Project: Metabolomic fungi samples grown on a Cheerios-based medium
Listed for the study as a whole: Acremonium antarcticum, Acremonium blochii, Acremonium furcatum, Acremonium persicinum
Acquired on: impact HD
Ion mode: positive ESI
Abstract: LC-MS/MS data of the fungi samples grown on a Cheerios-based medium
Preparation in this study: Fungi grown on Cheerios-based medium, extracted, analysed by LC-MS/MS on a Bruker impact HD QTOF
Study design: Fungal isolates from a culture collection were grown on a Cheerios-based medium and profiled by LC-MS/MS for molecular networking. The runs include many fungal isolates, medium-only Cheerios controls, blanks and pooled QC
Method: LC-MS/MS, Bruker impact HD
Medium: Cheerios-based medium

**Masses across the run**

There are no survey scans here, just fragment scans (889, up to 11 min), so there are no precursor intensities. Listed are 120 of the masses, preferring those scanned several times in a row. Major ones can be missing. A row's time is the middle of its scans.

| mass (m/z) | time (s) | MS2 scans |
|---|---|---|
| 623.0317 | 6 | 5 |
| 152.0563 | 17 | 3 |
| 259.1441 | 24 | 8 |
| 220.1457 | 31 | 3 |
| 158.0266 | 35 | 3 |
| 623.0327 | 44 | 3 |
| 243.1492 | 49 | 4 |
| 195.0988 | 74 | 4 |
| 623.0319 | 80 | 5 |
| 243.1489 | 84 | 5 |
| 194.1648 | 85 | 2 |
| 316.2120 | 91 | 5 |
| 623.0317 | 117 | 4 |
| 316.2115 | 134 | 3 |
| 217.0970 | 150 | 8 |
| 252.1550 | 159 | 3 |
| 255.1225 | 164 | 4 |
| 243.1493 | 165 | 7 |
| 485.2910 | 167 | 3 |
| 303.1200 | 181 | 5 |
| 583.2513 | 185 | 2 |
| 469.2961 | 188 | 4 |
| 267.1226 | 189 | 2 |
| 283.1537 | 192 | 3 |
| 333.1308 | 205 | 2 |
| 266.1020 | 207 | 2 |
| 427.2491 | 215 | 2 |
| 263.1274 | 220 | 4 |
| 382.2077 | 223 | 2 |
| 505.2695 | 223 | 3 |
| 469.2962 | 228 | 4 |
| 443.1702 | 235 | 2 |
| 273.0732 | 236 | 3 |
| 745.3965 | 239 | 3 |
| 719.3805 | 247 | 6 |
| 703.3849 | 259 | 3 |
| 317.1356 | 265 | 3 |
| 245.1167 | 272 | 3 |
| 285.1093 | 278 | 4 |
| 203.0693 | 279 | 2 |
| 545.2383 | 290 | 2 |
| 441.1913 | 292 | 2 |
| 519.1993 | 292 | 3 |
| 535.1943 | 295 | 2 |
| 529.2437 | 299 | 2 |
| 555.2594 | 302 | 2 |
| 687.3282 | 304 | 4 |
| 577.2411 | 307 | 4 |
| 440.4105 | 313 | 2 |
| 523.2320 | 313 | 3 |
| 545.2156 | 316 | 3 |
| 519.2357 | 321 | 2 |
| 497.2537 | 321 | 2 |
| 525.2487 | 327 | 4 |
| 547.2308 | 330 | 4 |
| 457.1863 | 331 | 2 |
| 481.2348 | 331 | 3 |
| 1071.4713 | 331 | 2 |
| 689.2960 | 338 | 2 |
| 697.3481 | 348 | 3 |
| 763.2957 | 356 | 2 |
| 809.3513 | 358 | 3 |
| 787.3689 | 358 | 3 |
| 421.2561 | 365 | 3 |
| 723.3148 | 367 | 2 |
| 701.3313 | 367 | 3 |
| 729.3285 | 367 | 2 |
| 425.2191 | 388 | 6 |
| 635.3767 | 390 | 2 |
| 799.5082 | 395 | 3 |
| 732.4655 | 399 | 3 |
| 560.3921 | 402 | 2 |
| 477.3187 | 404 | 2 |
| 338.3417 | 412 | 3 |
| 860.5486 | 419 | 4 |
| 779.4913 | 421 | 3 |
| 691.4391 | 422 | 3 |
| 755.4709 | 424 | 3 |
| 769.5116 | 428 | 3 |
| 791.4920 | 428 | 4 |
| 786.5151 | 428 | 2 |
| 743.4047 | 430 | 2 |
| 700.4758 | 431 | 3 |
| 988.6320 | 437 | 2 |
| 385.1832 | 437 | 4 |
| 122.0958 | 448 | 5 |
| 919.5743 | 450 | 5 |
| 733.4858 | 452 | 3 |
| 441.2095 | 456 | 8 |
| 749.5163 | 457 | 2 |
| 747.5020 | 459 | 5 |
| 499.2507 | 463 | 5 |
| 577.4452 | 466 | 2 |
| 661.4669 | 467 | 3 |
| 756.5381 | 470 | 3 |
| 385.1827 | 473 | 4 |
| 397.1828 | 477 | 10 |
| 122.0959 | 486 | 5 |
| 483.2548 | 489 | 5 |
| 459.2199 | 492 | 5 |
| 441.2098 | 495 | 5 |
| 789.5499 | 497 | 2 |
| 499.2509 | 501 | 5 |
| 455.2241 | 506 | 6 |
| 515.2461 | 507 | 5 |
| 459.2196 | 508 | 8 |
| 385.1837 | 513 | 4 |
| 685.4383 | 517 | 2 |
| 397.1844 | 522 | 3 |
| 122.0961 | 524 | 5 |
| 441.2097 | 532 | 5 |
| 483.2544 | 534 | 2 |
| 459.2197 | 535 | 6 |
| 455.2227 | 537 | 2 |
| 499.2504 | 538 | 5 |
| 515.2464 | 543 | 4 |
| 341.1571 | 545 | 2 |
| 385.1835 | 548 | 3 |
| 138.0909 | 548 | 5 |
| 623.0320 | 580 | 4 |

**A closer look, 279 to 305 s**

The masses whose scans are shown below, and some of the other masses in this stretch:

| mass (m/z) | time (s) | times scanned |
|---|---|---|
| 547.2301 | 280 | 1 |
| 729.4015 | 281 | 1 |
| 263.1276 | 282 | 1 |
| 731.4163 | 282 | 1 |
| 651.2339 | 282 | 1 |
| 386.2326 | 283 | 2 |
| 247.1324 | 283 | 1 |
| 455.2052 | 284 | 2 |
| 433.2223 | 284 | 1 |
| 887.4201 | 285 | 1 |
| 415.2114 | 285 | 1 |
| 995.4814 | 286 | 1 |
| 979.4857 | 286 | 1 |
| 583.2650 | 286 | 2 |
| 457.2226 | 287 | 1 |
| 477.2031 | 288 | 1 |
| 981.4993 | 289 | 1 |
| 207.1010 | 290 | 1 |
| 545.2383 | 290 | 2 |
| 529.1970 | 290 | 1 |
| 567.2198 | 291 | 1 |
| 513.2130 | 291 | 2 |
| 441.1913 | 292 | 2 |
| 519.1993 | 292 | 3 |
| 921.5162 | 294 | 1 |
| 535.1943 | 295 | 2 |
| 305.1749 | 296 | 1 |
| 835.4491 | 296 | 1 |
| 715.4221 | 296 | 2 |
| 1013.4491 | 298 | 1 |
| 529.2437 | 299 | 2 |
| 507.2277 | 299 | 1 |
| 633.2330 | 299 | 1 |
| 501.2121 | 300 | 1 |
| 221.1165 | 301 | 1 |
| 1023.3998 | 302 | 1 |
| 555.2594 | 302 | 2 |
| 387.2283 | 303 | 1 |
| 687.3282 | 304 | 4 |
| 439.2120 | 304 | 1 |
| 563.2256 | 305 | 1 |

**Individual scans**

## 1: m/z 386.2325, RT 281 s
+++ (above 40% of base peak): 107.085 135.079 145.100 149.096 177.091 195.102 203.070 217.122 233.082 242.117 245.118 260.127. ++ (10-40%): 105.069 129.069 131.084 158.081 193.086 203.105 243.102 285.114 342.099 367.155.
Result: Tentative composition C23H32NO4+.
Peaks: 105.069 = C8H9+; 107.085 = C8H11+; 135.079 = C9H11O+; 145.100 = C11H13+; 149.096 = C10H13O+; 158.081 = C7H12NO3+; 177.091 = C11H13O2+; 193.086 = C11H13O3+; 195.102 = C11H15O3+; 203.070 = C12H11O3+; 217.122 = C14H17O2+; 242.117 = C15H16NO2+; 243.102 = C15H15O3+; 245.118 = C15H17O3+; 260.127 = C15H18NO3+

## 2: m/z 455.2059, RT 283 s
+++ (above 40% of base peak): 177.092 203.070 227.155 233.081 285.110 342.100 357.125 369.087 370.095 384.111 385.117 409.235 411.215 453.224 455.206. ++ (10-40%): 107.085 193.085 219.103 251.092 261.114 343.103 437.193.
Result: Tentative composition C26H31O7+.

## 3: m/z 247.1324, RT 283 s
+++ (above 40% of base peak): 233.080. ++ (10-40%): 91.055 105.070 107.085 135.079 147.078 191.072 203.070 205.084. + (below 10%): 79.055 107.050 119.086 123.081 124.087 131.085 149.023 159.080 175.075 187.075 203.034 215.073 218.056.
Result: Composition C15H19O3+; not identified further.

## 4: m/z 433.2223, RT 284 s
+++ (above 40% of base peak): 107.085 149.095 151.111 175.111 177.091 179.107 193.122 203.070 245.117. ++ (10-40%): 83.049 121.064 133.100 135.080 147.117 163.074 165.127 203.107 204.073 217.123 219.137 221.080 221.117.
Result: Tentative composition C24H33O7+.
Peaks: 83.049 = C5H7O+; 107.085 = C8H11+; 121.064 = C8H9O+; 133.100 = C10H13+; 135.080 = C9H11O+; 147.117 = C11H15+; 149.095 = C10H13O+; 151.111 = C10H15O+; 163.074 = C10H11O2+; 165.127 = C11H17O+; 175.111 = C12H15O+; 177.091 = C11H13O2+; 179.107 = C11H15O2+; 193.122 = C12H17O2+; 203.070 = C12H11O3+; 203.107 = C13H15O2+; 219.137 = C14H19O2+; 221.080 = C12H13O4+; 221.117 = C13H17O3+; 245.117 = C15H17O3+
Structure candidates for C24H32O7 [M+H]+, most likely first: 0.10 CC(C(=O)O)c1ccc(OC2OC3OC4(C)CCC5C(C)CCC(C2C)C35OO4)cc1; 0.07 CC1CCC2C(C)C(Oc3ccc(CCC(=O)O)cc3)OC3OC4(C)CCC1C32OO4; 0.83 something else

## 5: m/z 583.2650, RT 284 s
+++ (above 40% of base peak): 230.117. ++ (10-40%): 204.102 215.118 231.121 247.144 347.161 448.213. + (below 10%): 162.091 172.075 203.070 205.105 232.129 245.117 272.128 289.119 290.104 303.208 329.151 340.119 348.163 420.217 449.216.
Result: Tentative formulas, best first: C31H39N2O9+, score 0.09.

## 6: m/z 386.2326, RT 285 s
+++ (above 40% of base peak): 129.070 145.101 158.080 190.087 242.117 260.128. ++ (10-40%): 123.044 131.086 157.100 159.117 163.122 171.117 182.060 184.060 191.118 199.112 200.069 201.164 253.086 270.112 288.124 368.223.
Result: Likely formula C23H31NO4 ([M+H]+, ion C23H32NO4+).
Peaks: 123.044 = C7H7O2+; 129.070 = C10H9+; 131.086 = C10H11+; 145.101 = C11H13+; 157.100 = C12H13+; 158.080 = C7H12NO3+; 159.117 = C12H15+; 171.117 = C13H15+; 182.060 = C12H8NO+; 184.060 = C8H10NO4+; 190.087 = C11H12NO2+; 199.112 = C14H15O+; 200.069 = C12H10NO2+; 201.164 = C15H21+; 242.117 = C15H16NO2+; 260.128 = C15H18NO3+; 270.112 = C16H16NO3+; 368.223 = C23H30NO3+

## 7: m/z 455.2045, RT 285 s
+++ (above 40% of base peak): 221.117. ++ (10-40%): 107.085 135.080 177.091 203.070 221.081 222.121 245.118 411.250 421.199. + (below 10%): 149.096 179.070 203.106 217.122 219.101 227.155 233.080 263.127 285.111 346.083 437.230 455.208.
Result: By mass alone: 107.085 C8H11+. Tentative formulas, best first: C26H31O7+, score 0.23.

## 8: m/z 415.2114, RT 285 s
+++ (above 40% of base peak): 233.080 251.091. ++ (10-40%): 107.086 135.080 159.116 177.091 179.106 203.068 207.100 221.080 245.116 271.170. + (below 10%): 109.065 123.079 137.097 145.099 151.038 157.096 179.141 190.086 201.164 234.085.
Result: Tentative composition C24H31O6+.
Peaks: 107.086 = C8H11+; 109.065 = C7H9O+; 135.080 = C9H11O+; 137.097 = C9H13O+; 151.038 = C8H7O3+; 159.116 = C12H15+; 177.091 = C11H13O2+; 179.106 = C11H15O2+; 201.164 = C15H21+; 207.100 = C12H15O3+; 221.080 = C12H13O4+; 233.080 = C13H13O4+; 245.116 = C15H17O3+; 251.091 = C13H15O5+; 271.170 = C18H23O2+

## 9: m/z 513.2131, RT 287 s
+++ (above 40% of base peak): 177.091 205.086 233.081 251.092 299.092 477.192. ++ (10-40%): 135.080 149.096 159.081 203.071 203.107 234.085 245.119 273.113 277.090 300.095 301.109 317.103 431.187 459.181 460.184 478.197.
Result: Tentative composition C28H33O9+. A better scan would help confirm this.
Peaks: 135.080 = C9H11O+; 149.096 = C10H13O+; 177.091 = C11H13O2+; 203.071 = C12H11O3+; 203.107 = C13H15O2+; 205.086 = C12H13O3+; 233.081 = C13H13O4+; 251.092 = C13H15O5+; 273.113 = C16H17O4+; 277.090 = C11H17O8+; 299.092 = C17H15O5+; 459.181 = C28H27O6+; 477.192 = C28H29O7+
Structure candidates for C28H32O9 [M+H]+, most likely first: 0.24 Bisvertinolone, CC=CC=CC(=O)C1=C(O)C2(C)C3C(C(=O)C=CC=CC)=C(O)C(C)=C(O)C3(C)OC2(O)C(C)(O)C1=O; 0.76 something else

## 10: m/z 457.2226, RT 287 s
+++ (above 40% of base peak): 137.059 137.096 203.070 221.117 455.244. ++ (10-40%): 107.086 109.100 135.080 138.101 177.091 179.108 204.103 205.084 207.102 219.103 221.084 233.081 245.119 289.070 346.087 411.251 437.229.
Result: Tentative composition C26H33O7+.
Peaks: 107.086 = C8H11+; 109.100 = C8H13+; 135.080 = C9H11O+; 137.059 = C8H9O2+; 137.096 = C9H13O+; 177.091 = C11H13O2+; 203.070 = C12H11O3+; 205.084 = C12H13O3+; 207.102 = C12H15O3+; 221.117 = C13H17O3+; 233.081 = C13H13O4+; 289.070 = C15H13O6+

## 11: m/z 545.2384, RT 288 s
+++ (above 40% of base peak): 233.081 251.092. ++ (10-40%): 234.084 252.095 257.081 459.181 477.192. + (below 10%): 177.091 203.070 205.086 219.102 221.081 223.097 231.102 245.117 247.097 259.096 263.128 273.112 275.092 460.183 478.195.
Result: Likely formula C29H36O10 ([M+H]+, ion C29H37O10+).
Peaks: 177.091 = C11H13O2+; 203.070 = C12H11O3+; 205.086 = C12H13O3+; 221.081 = C12H13O4+; 233.081 = C13H13O4+; 251.092 = C13H15O5+; 257.081 = C15H13O4+; 263.128 = C15H19O4+; 459.181 = C28H27O6+; 477.192 = C28H29O7+

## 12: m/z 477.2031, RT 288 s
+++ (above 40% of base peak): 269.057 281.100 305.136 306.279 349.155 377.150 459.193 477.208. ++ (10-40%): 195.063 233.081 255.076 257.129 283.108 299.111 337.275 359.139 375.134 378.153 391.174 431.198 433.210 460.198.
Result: Losses from the precursor: H2O to 459.193, CH2O2 to 431.198.

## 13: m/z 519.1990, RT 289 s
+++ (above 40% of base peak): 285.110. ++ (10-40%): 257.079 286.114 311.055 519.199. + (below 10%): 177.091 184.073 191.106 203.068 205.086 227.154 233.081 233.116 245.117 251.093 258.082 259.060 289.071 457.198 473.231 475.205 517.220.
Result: Tentative composition C28H32NaO8+.
Peaks: 177.091 = C11H13O2+; 203.068 = C10H12NaO3+; 233.081 = C13H13O4+; 233.116 = C14H17O3+; 259.060 = C14H11O5+; 289.071 = C15H13O6+; 311.055 = C17H11O6+; 519.199 = C28H32NaO8+ (precursor)

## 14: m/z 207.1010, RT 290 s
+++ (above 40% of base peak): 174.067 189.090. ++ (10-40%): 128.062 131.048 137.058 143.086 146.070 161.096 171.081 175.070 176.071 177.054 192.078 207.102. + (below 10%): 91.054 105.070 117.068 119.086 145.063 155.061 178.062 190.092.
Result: Composition C12H15O3+; not identified further.
Peaks: 91.054 = C7H7+; 105.070 = C8H9+; 119.086 = C9H11+; 128.062 = C10H8+•; 131.048 = C9H7O+; 143.086 = C11H11+; 161.096 = C11H13O+; 171.081 = C12H11O+; 174.067 = C11H10O2+•; 177.054 = C10H9O3+; 189.090 = C12H13O2+; 192.078 = C11H12O3+•; 207.102 = C12H15O3+ (precursor)

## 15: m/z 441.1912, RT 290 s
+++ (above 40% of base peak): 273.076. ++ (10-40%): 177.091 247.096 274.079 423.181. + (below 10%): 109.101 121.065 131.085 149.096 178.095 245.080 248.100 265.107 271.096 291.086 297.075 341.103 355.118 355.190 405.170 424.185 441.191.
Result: Tentative composition C25H29O7+.
Peaks: 149.096 = C10H13O+; 177.091 = C11H13O2+; 245.080 = C14H13O4+; 247.096 = C14H15O4+; 265.107 = C14H17O5+; 273.076 = C15H13O5+; 291.086 = C15H15O6+; 297.075 = C17H13O5+; 405.170 = C25H25O5+; 423.181 = C25H27O6+; 441.191 = C25H29O7+ (precursor)

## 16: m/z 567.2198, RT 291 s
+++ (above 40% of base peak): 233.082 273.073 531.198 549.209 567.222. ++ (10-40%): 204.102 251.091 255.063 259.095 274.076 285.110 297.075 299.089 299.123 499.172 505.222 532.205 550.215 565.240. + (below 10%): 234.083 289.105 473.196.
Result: Comes out with scan 11, and the two masses fit one molecule, C29H36O10, as [M+H]+ there and [M+Na]+ here. So this ion is probably C29H36NaO10+.
Peaks: 233.082 = C13H13O4+; 251.091 = C13H15O5+; 259.095 = C15H15O4+; 297.075 = C17H13O5+; 299.123 = C16H20NaO4+; 473.196 = C29H29O6+; 549.209 = C29H34NaO9+; 567.222 = C29H36NaO10+ (precursor)

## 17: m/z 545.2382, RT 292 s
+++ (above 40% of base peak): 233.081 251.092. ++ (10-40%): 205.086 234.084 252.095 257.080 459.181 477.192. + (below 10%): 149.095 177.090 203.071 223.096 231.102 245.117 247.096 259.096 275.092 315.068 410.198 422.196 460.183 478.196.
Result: Likely formula C29H36O10 ([M+H]+, ion C29H37O10+).
Peaks: 149.095 = C10H13O+; 177.090 = C11H13O2+; 203.071 = C12H11O3+; 205.086 = C12H13O3+; 223.096 = C12H15O4+; 231.102 = C14H15O3+; 233.081 = C13H13O4+; 245.117 = C15H17O3+; 247.096 = C14H15O4+; 251.092 = C13H15O5+; 257.080 = C15H13O4+; 259.096 = C15H15O4+; 275.092 = C15H15O5+; 459.181 = C28H27O6+; 477.192 = C28H29O7+

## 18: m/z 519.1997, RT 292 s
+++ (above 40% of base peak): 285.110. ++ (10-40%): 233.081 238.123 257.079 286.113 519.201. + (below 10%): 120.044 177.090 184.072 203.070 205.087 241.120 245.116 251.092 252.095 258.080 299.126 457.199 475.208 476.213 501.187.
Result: Tentative composition C28H32NaO8+.
Peaks: 203.070 = C12H11O3+; 233.081 = C13H13O4+; 251.092 = C13H15O5+; 257.079 = C15H13O4+; 457.199 = C27H30NaO5+; 475.208 = C27H32NaO6+; 519.201 = C28H32NaO8+ (precursor)

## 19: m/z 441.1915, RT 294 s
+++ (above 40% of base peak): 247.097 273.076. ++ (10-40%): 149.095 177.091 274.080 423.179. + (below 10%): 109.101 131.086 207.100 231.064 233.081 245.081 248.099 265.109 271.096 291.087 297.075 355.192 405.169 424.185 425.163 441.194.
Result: Tentative composition C25H29O7+.
Peaks: 109.101 = C8H13+; 131.086 = C10H11+; 177.091 = C11H13O2+; 207.100 = C12H15O3+; 233.081 = C13H13O4+; 245.081 = C14H13O4+; 247.097 = C14H15O4+; 271.096 = C16H15O4+; 273.076 = C15H13O5+; 291.087 = C15H15O6+; 297.075 = C17H13O5+; 405.169 = C25H25O5+; 423.179 = C25H27O6+; 441.194 = C25H29O7+ (precursor)

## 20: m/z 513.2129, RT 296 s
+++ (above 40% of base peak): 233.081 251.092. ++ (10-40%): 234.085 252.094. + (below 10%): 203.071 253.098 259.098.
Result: Tentative composition C28H33O9+. A better scan would help confirm this.
Peaks: 233.081 = C13H13O4+; 251.092 = C13H15O5+
Structure candidates for C28H32O9 [M+H]+, most likely first: 0.21 Bisvertinolone, CC=CC=CC(=O)C1=C(O)C2(C)C3C(C(=O)C=CC=CC)=C(O)C(C)=C(O)C3(C)OC2(O)C(C)(O)C1=O; 0.79 something else

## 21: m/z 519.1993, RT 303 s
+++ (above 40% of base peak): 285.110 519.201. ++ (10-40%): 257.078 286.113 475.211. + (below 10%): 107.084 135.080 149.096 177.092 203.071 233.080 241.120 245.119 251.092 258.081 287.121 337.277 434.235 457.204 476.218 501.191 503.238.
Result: Composition C28H32NaO8+; not identified further. Another ion of the same compound would help confirm this.
Peaks: 203.071 = C12H11O3+; 233.080 = C13H13O4+; 241.120 = C14H18NaO2+; 257.078 = C13H14NaO4+; 519.201 = C28H32NaO8+ (precursor)

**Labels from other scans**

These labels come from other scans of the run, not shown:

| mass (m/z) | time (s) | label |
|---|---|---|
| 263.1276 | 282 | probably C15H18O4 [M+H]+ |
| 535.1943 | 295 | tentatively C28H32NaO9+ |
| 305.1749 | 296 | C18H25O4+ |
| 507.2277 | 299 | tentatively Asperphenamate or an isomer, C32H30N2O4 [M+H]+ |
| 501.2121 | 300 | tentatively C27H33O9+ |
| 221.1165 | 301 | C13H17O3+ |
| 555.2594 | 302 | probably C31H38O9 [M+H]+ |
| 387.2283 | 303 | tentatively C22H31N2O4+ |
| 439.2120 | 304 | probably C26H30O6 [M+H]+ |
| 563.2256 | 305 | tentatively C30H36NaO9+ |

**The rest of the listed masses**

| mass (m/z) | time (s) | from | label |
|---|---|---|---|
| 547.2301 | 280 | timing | probably [2M+Na]+ of the molecule that gives 263.1276 (C15H18O4) |
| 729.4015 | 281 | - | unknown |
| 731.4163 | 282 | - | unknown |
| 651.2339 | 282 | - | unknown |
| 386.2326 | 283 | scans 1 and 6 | probably C23H31NO4 [M+H]+ |
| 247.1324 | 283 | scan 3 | probably C15H19O3+ |
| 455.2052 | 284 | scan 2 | tentatively C26H31O7+ |
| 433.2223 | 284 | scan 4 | tentatively C24H33O7+ |
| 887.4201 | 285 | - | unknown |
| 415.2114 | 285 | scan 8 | tentatively C24H31O6+ |
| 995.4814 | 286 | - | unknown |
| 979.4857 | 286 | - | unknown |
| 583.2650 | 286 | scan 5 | unknown |
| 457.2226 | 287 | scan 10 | tentatively C26H33O7+ |
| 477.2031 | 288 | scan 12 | unknown |
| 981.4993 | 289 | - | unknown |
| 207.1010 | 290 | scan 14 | C12H15O3+ |
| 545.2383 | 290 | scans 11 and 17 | probably C29H36O10 [M+H]+ |
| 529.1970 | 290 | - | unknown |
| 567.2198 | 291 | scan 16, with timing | probably [M+Na]+ of the molecule that gives 545.2383 (C29H36O10) |
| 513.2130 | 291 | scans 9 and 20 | tentatively C28H33O9+ |
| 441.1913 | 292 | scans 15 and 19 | tentatively C25H29O7+ |
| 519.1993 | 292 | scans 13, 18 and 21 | tentatively C28H32NaO8+ |
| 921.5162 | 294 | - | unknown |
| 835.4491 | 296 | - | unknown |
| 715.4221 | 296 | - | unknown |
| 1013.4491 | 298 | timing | probably [2M+H]+ of the molecule that gives 507.2277 (tentatively Asperphenamate or an isomer) |
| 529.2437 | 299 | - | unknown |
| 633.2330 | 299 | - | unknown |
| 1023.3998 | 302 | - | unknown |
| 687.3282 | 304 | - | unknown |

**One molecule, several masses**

- At 282 s, 2 masses probably come from one molecule, C15H18O4: 263.1276 [M+H]+ and 547.2301 [2M+Na]+.
- At 290 s, 2 masses probably come from one molecule, C29H36O10: 545.2383 [M+H]+ and 567.2198 [M+Na]+.
- At 299 s, 2 masses probably come from one molecule, tentatively Asperphenamate or an isomer (C32H30N2O4): 507.2277 [M+H]+ and 1013.4491 [2M+H]+.